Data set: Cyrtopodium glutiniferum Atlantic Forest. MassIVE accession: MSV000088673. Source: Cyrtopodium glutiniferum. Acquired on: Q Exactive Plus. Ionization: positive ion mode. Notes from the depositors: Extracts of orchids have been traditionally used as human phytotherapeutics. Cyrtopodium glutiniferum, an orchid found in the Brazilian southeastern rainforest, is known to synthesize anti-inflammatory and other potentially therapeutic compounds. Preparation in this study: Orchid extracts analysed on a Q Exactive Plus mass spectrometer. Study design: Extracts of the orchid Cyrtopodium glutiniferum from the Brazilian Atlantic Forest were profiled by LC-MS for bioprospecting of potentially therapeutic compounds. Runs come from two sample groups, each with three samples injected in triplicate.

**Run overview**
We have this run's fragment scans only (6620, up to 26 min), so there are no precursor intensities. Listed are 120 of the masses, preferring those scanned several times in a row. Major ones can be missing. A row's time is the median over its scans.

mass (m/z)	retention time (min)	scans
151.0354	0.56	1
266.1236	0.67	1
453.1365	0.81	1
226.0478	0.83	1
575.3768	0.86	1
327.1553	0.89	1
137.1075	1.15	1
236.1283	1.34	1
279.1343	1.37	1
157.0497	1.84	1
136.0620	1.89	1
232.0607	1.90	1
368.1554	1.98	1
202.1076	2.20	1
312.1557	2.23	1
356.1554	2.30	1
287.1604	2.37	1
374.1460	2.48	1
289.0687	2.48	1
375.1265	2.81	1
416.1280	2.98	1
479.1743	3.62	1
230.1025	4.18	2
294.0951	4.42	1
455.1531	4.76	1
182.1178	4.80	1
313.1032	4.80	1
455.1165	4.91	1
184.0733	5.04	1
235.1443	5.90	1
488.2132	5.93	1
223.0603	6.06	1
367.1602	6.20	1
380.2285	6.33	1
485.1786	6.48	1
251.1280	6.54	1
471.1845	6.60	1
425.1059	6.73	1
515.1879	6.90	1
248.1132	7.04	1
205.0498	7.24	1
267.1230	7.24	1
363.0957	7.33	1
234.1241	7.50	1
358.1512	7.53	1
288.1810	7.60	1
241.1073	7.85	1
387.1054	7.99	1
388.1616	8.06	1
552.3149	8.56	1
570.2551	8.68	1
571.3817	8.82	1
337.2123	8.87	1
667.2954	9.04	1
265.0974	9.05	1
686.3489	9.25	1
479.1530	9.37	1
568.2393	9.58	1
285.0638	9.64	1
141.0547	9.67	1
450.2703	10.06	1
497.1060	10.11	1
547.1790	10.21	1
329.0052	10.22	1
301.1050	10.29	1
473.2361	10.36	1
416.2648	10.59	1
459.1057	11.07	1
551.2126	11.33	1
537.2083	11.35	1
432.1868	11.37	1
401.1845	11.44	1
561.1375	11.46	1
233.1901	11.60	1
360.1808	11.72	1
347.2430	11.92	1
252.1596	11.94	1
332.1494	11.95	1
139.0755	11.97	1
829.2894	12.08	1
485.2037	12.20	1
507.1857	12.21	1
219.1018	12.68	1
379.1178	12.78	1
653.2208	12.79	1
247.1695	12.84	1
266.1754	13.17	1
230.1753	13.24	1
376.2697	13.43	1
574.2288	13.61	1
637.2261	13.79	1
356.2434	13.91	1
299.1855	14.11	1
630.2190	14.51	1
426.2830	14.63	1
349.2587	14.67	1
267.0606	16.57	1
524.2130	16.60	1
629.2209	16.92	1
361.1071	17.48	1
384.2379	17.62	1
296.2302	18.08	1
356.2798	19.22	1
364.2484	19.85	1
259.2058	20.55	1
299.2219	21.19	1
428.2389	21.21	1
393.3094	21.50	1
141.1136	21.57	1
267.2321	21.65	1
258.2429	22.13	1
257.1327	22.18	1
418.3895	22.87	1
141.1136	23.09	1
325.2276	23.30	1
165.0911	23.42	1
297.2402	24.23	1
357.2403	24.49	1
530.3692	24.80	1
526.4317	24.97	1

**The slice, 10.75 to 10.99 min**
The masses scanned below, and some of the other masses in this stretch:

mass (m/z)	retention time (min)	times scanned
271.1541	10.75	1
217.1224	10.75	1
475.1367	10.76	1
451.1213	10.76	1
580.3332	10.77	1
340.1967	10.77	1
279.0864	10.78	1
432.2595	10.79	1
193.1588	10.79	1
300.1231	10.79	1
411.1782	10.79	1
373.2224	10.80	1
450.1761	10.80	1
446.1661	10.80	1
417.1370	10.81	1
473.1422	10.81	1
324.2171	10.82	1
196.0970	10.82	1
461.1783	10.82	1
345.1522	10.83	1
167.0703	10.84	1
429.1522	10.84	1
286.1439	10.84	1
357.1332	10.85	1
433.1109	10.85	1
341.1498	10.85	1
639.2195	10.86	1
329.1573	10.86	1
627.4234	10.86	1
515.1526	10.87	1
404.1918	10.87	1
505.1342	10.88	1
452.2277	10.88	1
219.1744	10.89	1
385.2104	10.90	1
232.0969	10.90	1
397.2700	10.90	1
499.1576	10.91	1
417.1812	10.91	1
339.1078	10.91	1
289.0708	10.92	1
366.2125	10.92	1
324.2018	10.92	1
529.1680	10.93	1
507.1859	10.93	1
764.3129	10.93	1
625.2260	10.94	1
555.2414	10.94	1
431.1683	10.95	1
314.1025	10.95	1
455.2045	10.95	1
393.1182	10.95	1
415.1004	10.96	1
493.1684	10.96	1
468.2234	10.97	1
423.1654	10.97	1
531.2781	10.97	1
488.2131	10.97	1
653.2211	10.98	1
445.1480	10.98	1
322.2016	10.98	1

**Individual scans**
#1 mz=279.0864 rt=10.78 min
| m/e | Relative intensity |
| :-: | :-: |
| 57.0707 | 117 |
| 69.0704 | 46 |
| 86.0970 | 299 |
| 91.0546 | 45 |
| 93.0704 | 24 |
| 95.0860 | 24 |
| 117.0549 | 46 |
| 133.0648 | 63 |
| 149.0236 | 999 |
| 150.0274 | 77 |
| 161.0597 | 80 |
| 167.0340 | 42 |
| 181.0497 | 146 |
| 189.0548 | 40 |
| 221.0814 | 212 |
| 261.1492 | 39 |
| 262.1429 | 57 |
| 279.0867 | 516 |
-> Low-mass fragments fit 149.0236 C8H5O3+, 86.0970 C5H12N+. No confident formula. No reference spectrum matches.

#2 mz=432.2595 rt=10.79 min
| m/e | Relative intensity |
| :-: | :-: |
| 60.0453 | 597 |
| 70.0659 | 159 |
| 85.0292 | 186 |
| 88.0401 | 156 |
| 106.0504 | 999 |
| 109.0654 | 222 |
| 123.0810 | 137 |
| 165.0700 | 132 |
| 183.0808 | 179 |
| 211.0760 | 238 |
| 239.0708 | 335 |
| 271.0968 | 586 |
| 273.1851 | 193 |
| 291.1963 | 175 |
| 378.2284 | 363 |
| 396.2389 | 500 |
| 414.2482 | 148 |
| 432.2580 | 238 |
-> Precursor loses 2 H2O to 396.2389, 3 H2O to 378.2284. Ion C21H38NO8+, likely [M+H]+ of C21H37NO8; structure open. Estimated probability 0.82.

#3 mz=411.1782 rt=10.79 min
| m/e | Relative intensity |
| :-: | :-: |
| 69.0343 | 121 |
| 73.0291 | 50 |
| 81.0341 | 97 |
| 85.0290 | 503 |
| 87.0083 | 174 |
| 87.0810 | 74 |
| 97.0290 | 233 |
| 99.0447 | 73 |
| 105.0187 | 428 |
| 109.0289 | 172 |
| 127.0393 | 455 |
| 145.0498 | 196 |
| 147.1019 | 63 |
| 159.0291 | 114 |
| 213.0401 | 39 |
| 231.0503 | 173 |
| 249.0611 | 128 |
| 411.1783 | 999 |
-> Ion C19H32KO7+, likely [M+K]+ of C19H32O7; structure open. This ion alone may not settle the call. Estimated probability 0.83.

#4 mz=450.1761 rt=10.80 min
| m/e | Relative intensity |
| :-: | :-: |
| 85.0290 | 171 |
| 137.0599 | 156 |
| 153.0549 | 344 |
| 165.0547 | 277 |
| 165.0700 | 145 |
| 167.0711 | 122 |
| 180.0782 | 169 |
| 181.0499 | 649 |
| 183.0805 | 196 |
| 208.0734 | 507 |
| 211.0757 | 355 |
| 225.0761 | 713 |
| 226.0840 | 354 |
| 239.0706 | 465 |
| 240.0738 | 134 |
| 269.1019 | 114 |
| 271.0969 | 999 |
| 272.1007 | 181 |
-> Ion C22H28NO9+, likely [M+NH4]+ of C22H24O9; structure open. Estimated probability 0.78.

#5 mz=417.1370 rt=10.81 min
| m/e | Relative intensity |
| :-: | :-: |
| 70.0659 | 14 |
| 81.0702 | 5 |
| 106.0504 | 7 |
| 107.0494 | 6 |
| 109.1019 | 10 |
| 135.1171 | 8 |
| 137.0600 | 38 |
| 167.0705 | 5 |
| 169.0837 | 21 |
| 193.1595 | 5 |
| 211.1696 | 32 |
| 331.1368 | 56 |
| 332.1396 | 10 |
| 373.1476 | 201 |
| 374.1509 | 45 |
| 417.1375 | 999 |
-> Precursor loses CO2 to 373.1476, C3H2O3 to 331.1368. Peaks explained: 373.1476 C15H26NaO9+, 331.1368 C13H24NaO8+, 211.1696 C13H23O2+, 169.0837 C7H14NaO3+, 137.0600 C8H9O2+, 109.1019 C8H13+. Ion formula probably C16H26NaO11+. Estimated probability 0.51.

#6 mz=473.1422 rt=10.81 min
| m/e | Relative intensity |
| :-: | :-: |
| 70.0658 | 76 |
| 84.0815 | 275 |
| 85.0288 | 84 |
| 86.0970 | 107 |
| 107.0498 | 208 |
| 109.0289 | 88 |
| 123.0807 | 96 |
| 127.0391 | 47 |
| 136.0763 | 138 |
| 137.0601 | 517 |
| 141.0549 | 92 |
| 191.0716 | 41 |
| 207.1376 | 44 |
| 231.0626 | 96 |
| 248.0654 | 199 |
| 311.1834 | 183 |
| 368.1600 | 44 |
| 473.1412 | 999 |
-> Low-mass fragments fit 136.0763 C8H10NO+, 123.0807 C8H11O+, 107.0498 C7H7O+, 86.0970 C5H12N+, 84.0815 C5H10N+. No confident formula. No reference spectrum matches.

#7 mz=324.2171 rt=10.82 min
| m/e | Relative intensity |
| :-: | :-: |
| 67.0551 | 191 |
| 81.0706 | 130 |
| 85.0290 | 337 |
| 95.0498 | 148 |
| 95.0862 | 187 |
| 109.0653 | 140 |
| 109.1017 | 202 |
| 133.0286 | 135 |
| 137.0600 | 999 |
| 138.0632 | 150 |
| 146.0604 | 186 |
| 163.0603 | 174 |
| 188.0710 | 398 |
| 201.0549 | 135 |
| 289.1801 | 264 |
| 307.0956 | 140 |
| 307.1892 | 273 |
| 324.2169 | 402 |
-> Precursor loses H2O + NH3 to 289.1801. Formula candidates: C18H30NO4+ 0.92. Assuming C18H30NO4+: fragments: 137.0600 C8H9O2+, 85.0290 C4H5O2+. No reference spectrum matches.

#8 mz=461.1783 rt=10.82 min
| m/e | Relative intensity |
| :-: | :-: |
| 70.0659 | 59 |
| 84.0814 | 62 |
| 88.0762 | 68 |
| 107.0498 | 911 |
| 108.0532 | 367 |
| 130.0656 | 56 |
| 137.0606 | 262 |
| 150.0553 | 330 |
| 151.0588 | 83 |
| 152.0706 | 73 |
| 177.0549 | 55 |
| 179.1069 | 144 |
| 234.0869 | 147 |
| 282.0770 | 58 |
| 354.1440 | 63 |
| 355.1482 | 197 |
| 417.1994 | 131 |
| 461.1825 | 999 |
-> Low-mass fragments fit 150.0553 C8H8NO2+, 137.0606 C8H9O2+, 107.0498 C7H7O+, 88.0762 C4H10NO+, 84.0814 C5H10N+. No confident formula. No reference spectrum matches.

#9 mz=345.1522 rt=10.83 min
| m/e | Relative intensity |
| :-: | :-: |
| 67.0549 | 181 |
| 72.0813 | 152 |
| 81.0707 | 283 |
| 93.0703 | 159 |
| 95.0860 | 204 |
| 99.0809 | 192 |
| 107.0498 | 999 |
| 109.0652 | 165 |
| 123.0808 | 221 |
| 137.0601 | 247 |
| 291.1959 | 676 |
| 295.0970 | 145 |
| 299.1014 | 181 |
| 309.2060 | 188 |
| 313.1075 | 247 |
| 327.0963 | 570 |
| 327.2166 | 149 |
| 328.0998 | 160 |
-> Fragments: 107.0498 C7H7O+, 81.0707 C6H9+. Ion C14H26NaO8+, likely [M+Na]+ of C14H26O8; structure open. Estimated probability 0.81.

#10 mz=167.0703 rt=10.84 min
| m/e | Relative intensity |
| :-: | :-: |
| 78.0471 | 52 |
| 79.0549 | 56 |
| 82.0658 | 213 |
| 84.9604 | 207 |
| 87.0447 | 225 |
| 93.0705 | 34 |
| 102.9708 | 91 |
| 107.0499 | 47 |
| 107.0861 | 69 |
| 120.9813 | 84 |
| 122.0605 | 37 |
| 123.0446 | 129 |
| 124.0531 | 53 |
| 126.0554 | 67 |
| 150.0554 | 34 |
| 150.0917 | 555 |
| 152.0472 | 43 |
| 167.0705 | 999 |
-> Ion formula C9H11O3+; adduct and structure open.

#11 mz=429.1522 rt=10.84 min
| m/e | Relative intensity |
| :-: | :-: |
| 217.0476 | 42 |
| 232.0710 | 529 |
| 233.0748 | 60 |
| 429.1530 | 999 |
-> [M+Na]+ of C21H26O8; best candidate, uncertain: COc1cc(C(O)C(CO)Oc2c(OC)cc(C=CCO)cc2OC)ccc1O. Estimated probability 0.60.
Possible structures for C21H26O8 [M+Na]+ (probability):
COc1cc(C(O)C(CO)Oc2c(OC)cc(C=CCO)cc2OC)ccc1O, p=0.60
COc1ccc(C(O)C(CO)Oc2c(OC)cc(C=CCO)cc2OC)cc1O, p=0.04
not listed, p=0.36

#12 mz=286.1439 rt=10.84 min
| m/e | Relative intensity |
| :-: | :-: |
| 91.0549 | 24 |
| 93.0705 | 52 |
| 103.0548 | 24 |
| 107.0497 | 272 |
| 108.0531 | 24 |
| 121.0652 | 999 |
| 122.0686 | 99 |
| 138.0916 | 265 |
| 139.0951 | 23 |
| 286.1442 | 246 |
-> Fragments: 138.0916 C8H12NO+, 121.0652 C8H9O+, 107.0497 C7H7O+, 93.0705 C7H9+. [M+H]+ of C17H19NO3, probably 3-(4-hydroxyphenyl)-N-[2-(4-hydroxyphenyl)ethyl]propanamide, O=C(CCc1ccc(O)cc1)NCCc1ccc(O)cc1. Estimated probability 0.72. Class: Phenols.
Possible structures for C17H19NO3 [M+H]+ (probability):
3-(4-hydroxyphenyl)-N-[2-(4-hydroxyphenyl)ethyl]propanamide, O=C(CCc1ccc(O)cc1)NCCc1ccc(O)cc1, p=0.72
not listed, p=0.28

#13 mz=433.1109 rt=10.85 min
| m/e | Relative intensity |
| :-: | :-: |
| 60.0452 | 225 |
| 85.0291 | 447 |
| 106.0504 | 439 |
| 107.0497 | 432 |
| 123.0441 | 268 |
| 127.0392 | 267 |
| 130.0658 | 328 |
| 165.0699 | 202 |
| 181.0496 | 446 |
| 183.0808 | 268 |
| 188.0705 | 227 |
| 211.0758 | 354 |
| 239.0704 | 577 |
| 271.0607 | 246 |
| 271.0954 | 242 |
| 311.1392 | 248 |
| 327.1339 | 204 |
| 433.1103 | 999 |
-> Low-mass fragments fit 130.0658 C9H8N+, 123.0441 C7H7O2+, 107.0497 C7H7O+, 106.0504 C3H8NO3+, 85.0291 C4H5O2+. No confident formula. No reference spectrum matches.

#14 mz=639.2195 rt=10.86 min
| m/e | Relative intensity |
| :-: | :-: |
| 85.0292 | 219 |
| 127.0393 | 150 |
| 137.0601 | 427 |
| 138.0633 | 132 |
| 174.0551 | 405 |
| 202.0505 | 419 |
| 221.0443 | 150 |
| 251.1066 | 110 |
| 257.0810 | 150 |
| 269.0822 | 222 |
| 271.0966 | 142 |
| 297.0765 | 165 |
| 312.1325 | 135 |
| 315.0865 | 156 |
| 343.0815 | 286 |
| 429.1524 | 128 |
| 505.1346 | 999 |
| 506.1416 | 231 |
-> Low-mass fragments fit 127.0393 C6H7O3+, 85.0292 C4H5O2+. No confident formula. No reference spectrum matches.

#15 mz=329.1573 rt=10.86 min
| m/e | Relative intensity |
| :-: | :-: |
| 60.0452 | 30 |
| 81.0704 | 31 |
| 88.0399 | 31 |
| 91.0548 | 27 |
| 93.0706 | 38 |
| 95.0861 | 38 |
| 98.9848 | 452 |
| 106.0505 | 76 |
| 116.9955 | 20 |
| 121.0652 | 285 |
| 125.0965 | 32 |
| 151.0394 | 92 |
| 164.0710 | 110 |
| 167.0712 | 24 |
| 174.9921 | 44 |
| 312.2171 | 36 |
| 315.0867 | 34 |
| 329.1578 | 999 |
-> Assigned ions: 151.0394 C8H7O3+, 121.0652 C8H9O+, 95.0861 C7H11+. Ion formula probably C14H26NaO7+. Estimated probability 0.65.

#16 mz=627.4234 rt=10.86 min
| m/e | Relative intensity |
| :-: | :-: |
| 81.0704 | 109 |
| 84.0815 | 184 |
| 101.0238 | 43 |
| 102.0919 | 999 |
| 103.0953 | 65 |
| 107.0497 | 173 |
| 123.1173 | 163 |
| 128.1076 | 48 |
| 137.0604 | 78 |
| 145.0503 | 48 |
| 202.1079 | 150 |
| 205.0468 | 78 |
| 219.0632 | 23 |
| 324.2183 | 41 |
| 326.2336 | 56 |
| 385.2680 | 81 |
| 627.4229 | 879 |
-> Low-mass fragments fit 123.1173 C9H15+, 107.0497 C7H7O+, 102.0919 C5H12NO+, 84.0815 C5H10N+, 81.0704 C6H9+. No confident formula. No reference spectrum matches.

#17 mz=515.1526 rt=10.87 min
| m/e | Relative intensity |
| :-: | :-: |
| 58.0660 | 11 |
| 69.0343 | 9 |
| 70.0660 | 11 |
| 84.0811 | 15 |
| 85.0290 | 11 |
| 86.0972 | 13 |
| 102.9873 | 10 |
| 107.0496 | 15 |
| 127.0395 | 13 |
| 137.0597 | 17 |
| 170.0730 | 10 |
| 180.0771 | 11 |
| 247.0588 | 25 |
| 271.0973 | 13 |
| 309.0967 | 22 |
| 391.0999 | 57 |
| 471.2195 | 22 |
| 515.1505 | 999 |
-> Low-mass fragments fit 127.0395 C6H7O3+, 107.0496 C7H7O+, 86.0972 C5H12N+, 85.0290 C4H5O2+, 84.0811 C5H10N+. No confident formula. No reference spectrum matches.

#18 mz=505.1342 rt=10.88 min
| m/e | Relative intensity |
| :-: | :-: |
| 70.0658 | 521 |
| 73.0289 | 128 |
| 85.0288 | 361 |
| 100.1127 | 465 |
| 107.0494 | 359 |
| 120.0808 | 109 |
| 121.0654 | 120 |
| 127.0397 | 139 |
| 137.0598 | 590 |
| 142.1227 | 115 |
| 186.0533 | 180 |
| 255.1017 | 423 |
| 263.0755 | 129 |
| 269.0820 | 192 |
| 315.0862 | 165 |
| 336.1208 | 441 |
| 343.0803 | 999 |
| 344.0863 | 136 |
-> Low-mass fragments fit 127.0397 C6H7O3+, 107.0494 C7H7O+, 100.1127 C6H14N+, 85.0288 C4H5O2+, 70.0658 C4H8N+. No confident formula. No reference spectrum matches.

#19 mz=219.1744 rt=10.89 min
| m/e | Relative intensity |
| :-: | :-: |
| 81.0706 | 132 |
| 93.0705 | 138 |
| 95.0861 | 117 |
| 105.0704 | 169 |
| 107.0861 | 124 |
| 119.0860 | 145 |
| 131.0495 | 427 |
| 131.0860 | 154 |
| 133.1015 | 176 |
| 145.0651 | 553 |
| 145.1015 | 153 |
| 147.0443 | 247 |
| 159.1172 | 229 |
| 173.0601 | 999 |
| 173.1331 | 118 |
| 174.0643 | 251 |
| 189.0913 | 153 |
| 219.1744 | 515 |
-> Precursor loses C2H6O to 173.1331. Assigned ions: 159.1172 C12H15+, 145.1015 C11H13+, 133.1015 C10H13+, 131.0860 C10H11+, 119.0860 C9H11+, 105.0704 C8H9+. Ion formula C15H23O+; adduct and structure open.

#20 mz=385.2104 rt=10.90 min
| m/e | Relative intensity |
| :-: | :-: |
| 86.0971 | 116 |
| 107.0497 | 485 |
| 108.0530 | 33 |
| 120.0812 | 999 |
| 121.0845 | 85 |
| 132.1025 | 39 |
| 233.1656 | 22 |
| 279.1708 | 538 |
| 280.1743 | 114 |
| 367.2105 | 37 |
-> Low-mass fragments fit 120.0812 C8H10N+, 107.0497 C7H7O+, 86.0971 C5H12N+. No confident formula. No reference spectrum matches.

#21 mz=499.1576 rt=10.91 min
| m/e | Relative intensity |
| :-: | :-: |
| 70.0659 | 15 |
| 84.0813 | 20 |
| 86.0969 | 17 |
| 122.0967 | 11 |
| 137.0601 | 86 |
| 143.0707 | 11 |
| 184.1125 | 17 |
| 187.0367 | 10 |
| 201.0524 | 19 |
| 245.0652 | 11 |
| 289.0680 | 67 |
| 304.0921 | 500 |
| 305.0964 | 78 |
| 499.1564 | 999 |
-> No confident formula. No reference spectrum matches.

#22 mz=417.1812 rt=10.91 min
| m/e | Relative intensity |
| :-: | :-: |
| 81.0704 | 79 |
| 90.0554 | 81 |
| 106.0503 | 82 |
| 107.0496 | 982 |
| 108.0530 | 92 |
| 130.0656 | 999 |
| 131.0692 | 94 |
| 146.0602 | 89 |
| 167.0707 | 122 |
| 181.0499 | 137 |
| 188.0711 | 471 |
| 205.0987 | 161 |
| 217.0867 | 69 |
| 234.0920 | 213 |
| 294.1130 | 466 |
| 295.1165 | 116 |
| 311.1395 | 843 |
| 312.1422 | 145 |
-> Fragment formulas: 311.1395 C18H19N2O3+, 188.0711 C11H10NO2+, 130.0656 C9H8N+, 107.0496 C7H7O+. Ion C25H25N2O4+, likely [M+H]+ of C25H24N2O4; structure open. Estimated probability 0.94.

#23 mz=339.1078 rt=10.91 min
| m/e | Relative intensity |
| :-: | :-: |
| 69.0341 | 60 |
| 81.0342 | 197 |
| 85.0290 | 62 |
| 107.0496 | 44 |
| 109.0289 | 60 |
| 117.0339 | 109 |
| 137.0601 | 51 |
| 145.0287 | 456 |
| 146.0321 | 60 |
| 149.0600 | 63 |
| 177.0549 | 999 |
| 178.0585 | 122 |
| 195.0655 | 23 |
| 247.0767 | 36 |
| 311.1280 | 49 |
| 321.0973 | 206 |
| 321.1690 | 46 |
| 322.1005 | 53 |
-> Assigned product ions: 321.0973 C16H17O7+, 177.0549 C10H9O3+, 145.0287 C9H5O2+, 81.0342 C5H5O+. Ion formula C16H19O8+; adduct and structure open. Estimated probability 1.00. Class: Cinnamic acids and derivatives.

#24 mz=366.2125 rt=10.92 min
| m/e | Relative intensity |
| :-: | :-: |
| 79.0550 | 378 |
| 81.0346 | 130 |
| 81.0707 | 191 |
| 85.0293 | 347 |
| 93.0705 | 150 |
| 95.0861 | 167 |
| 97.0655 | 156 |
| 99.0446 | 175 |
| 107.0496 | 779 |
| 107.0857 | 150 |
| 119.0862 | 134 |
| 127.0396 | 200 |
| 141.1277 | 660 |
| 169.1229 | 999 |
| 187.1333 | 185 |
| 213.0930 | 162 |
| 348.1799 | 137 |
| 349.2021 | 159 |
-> Assigned ions: 169.1229 C10H17O2+, 107.0496 C7H7O+. Ion formula probably C16H32NO8+. Estimated probability 0.60.
Possible structures for C16H28O8 [M+NH4]+ (probability):
Foeniculoside VIII, CC1(C)OC2(C)C(O)CC1CC2OC1OC(CO)C(O)C(O)C1O, p=0.12
Foeniculoside V, CC12CCC(O)(CC1OC1OC(CO)C(O)C(O)C1O)C(C)(C)O2, p=0.07
Foeniculoside VII, CC12CCC(OC3OC(CO)C(O)C(O)C3O)(CC1O)C(C)(C)O2, p=0.07
CC(C)C12CC1C(C)(OOC1OC(CO)C(O)C(O)C1O)CC2O, p=0.05
not listed, p=0.69

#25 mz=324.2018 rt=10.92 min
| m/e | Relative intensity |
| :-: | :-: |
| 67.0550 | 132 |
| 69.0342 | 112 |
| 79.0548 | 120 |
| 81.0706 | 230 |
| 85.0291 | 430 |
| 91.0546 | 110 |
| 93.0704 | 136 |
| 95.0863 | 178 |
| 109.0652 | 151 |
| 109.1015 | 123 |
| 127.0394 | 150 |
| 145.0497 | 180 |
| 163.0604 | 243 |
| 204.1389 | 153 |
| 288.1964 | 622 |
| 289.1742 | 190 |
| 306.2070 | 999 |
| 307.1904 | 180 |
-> Peaks explained: 163.0604 C6H11O5+, 145.0497 C6H9O4+, 85.0291 C4H5O2+, 81.0706 C6H9+. Ion C14H30NO7+, likely [M+NH4]+ of C14H26O7; structure open. Estimated probability 0.92.

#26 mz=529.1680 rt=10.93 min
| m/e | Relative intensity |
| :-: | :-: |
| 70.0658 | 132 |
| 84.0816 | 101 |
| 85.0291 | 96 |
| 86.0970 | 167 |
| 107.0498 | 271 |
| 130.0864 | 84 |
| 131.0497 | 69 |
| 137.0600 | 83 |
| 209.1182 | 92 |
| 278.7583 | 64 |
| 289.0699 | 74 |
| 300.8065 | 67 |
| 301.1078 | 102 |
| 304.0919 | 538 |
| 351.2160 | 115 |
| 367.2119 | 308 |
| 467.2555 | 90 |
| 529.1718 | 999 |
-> Low-mass fragments fit 130.0864 C6H12NO2+, 107.0498 C7H7O+, 86.0970 C5H12N+, 85.0291 C4H5O2+, 70.0658 C4H8N+. No confident formula. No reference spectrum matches.

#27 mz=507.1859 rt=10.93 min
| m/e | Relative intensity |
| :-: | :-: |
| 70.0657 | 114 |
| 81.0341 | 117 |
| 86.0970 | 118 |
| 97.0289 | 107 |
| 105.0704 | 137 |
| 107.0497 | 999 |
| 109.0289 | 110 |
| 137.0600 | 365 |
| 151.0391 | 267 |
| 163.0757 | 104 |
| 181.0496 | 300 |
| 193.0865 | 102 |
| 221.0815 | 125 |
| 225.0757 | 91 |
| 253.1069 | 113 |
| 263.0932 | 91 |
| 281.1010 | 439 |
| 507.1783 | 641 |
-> Low-mass fragments fit 107.0497 C7H7O+, 105.0704 C8H9+, 86.0970 C5H12N+, 81.0341 C5H5O+, 70.0657 C4H8N+. No confident formula. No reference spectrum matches.

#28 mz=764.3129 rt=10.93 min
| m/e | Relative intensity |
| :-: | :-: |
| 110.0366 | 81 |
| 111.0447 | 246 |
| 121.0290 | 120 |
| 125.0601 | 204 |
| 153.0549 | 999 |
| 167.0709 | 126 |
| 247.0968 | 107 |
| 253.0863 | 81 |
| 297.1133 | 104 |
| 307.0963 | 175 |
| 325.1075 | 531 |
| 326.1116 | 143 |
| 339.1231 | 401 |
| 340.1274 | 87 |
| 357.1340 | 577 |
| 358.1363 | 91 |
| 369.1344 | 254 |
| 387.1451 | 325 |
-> Fragments: 357.1340 C20H21O6+, 153.0549 C8H9O3+. Ion C37H50NO16+, likely [M+NH4]+ of C37H46O16; structure open. Estimated probability 0.95.

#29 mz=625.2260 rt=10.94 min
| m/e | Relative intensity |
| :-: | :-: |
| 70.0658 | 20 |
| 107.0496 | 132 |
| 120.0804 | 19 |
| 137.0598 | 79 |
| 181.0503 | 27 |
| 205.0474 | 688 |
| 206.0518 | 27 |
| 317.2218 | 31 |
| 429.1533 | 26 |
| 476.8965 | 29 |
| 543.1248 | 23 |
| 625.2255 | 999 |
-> Assigned ions: 205.0474 C9H10NaO4+, 137.0598 C8H9O2+, 107.0496 C7H7O+. Ion C31H38NaO12+, likely [M+Na]+ of C31H38O12; structure open. Estimated probability 0.94.

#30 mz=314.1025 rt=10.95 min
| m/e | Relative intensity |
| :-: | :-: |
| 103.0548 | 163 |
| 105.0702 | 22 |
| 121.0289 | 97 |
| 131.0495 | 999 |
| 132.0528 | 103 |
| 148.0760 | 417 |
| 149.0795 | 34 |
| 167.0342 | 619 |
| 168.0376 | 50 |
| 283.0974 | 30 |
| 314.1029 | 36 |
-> Fragments: 167.0342 C8H7O4+, 148.0760 C9H10NO+, 131.0495 C9H7O+, 121.0289 C7H5O2+, 103.0548 C8H7+. Ion C17H16NO5+, likely [M+H]+ of C17H15NO5; structure open. Estimated probability 0.75.

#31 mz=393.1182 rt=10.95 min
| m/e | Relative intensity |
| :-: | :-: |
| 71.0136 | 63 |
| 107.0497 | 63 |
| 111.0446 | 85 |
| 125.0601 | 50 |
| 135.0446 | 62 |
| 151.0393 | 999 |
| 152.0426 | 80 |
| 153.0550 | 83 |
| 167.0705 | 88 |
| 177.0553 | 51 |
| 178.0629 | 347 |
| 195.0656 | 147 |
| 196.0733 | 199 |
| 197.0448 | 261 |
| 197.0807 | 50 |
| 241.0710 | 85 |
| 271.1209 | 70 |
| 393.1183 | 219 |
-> Peaks explained: 197.0448 C9H9O5+, 151.0393 C8H7O3+. Ion C19H21O9+, likely [M+H]+ of C19H20O9; structure open. Estimated probability 0.76.
Possible structures for C19H20O9 [M+H]+ (probability):
COc1cc(C(=O)C(CO)Oc2c(OC)cc(C(=O)O)cc2OC)ccc1O (in silico), p=0.18
not listed, p=0.82

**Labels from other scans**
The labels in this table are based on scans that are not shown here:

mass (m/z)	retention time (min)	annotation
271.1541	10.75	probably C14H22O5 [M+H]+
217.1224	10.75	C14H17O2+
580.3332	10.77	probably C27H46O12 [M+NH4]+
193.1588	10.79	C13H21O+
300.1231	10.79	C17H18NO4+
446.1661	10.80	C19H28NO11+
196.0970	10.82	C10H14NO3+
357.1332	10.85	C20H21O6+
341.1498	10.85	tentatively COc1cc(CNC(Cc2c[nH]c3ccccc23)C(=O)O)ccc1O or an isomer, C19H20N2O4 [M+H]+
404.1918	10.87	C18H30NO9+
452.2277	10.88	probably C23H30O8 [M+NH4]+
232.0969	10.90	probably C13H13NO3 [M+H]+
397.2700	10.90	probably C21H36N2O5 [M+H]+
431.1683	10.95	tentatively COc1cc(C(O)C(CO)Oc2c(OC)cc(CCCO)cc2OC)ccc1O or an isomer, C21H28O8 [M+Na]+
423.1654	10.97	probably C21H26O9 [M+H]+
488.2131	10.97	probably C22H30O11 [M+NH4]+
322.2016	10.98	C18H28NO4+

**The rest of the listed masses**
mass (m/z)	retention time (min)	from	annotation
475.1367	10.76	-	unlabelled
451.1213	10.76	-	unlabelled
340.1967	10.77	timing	probably [M+NH4]+ of the molecule that gives 345.1522 (C14H26O8)
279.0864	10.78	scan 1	unlabelled
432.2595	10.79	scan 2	probably C21H37NO8 [M+H]+
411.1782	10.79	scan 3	probably C19H32O7 [M+K]+
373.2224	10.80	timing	probably [M+H]+ of the molecule that gives 411.1782 (C19H32O7)
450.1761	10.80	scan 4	probably C22H24O9 [M+NH4]+
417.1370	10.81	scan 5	tentatively C16H26NaO11+
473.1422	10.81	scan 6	unlabelled
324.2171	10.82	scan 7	unlabelled
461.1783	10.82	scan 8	unlabelled
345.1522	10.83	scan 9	probably C14H26O8 [M+Na]+
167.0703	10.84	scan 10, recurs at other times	probably C9H11O3+ (perhaps background, or a peak's tail)
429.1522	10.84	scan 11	tentatively COc1cc(C(O)C(CO)Oc2c(OC)cc(C=CCO)cc2OC)ccc1O, C21H26O8 [M+Na]+
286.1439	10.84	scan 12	likely 3-(4-hydroxyphenyl)-N-[2-(4-hydroxyphenyl)ethyl]propanamide, C17H19NO3 [M+H]+
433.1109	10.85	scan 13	unlabelled
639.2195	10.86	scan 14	unlabelled
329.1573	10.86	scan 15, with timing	probably [M+Na]+ of the molecule that gives 324.2018 (C14H26O7)
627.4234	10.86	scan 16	unlabelled
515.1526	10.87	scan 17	unlabelled
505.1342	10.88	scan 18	unlabelled
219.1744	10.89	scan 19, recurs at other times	probably C15H23O+ (perhaps background, or a peak's tail)
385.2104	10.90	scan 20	unlabelled
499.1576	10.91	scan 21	unlabelled
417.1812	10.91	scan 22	probably C25H24N2O4 [M+H]+
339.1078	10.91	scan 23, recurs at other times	C16H19O8+ (perhaps background, or a peak's tail)
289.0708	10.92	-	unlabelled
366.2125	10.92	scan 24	tentatively C16H32NO8+
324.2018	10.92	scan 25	probably C14H26O7 [M+NH4]+
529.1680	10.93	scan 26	unlabelled
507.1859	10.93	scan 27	unlabelled
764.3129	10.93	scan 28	probably C37H46O16 [M+NH4]+
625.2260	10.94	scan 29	probably C31H38O12 [M+Na]+
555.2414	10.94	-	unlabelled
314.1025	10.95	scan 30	probably C17H15NO5 [M+H]+
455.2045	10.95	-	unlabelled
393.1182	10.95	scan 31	probably C19H20O9 [M+H]+
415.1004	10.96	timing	probably [M+Na]+ of the molecule that gives 393.1182 (C19H20O9)
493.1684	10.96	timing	probably [M+Na]+ of the molecule that gives 488.2131 (C22H30O11)
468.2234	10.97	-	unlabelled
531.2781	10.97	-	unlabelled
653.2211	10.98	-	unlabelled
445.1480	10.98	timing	probably [M+Na]+ of the molecule that gives 423.1654 (C21H26O9)

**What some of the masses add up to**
- At 10.79 min, 2 masses probably come from one molecule, C19H32O7: 411.1782 [M+K]+ and 373.2224 [M+H]+.
- At 10.83 min, 2 masses probably come from one molecule, C14H26O8: 345.1522 [M+Na]+ and 340.1967 [M+NH4]+.
- At 10.92 min, 2 masses probably come from one molecule, C14H26O7: 324.2018 [M+NH4]+ and 329.1573 [M+Na]+.
- At 10.95 min, 2 masses probably come from one molecule, C19H20O9: 393.1182 [M+H]+ and 415.1004 [M+Na]+.
- At 10.97 min, 2 masses probably come from one molecule, C21H26O9: 423.1654 [M+H]+ and 445.1480 [M+Na]+.
- At 10.97 min, 2 masses probably come from one molecule, C22H30O11: 488.2131 [M+NH4]+ and 493.1684 [M+Na]+.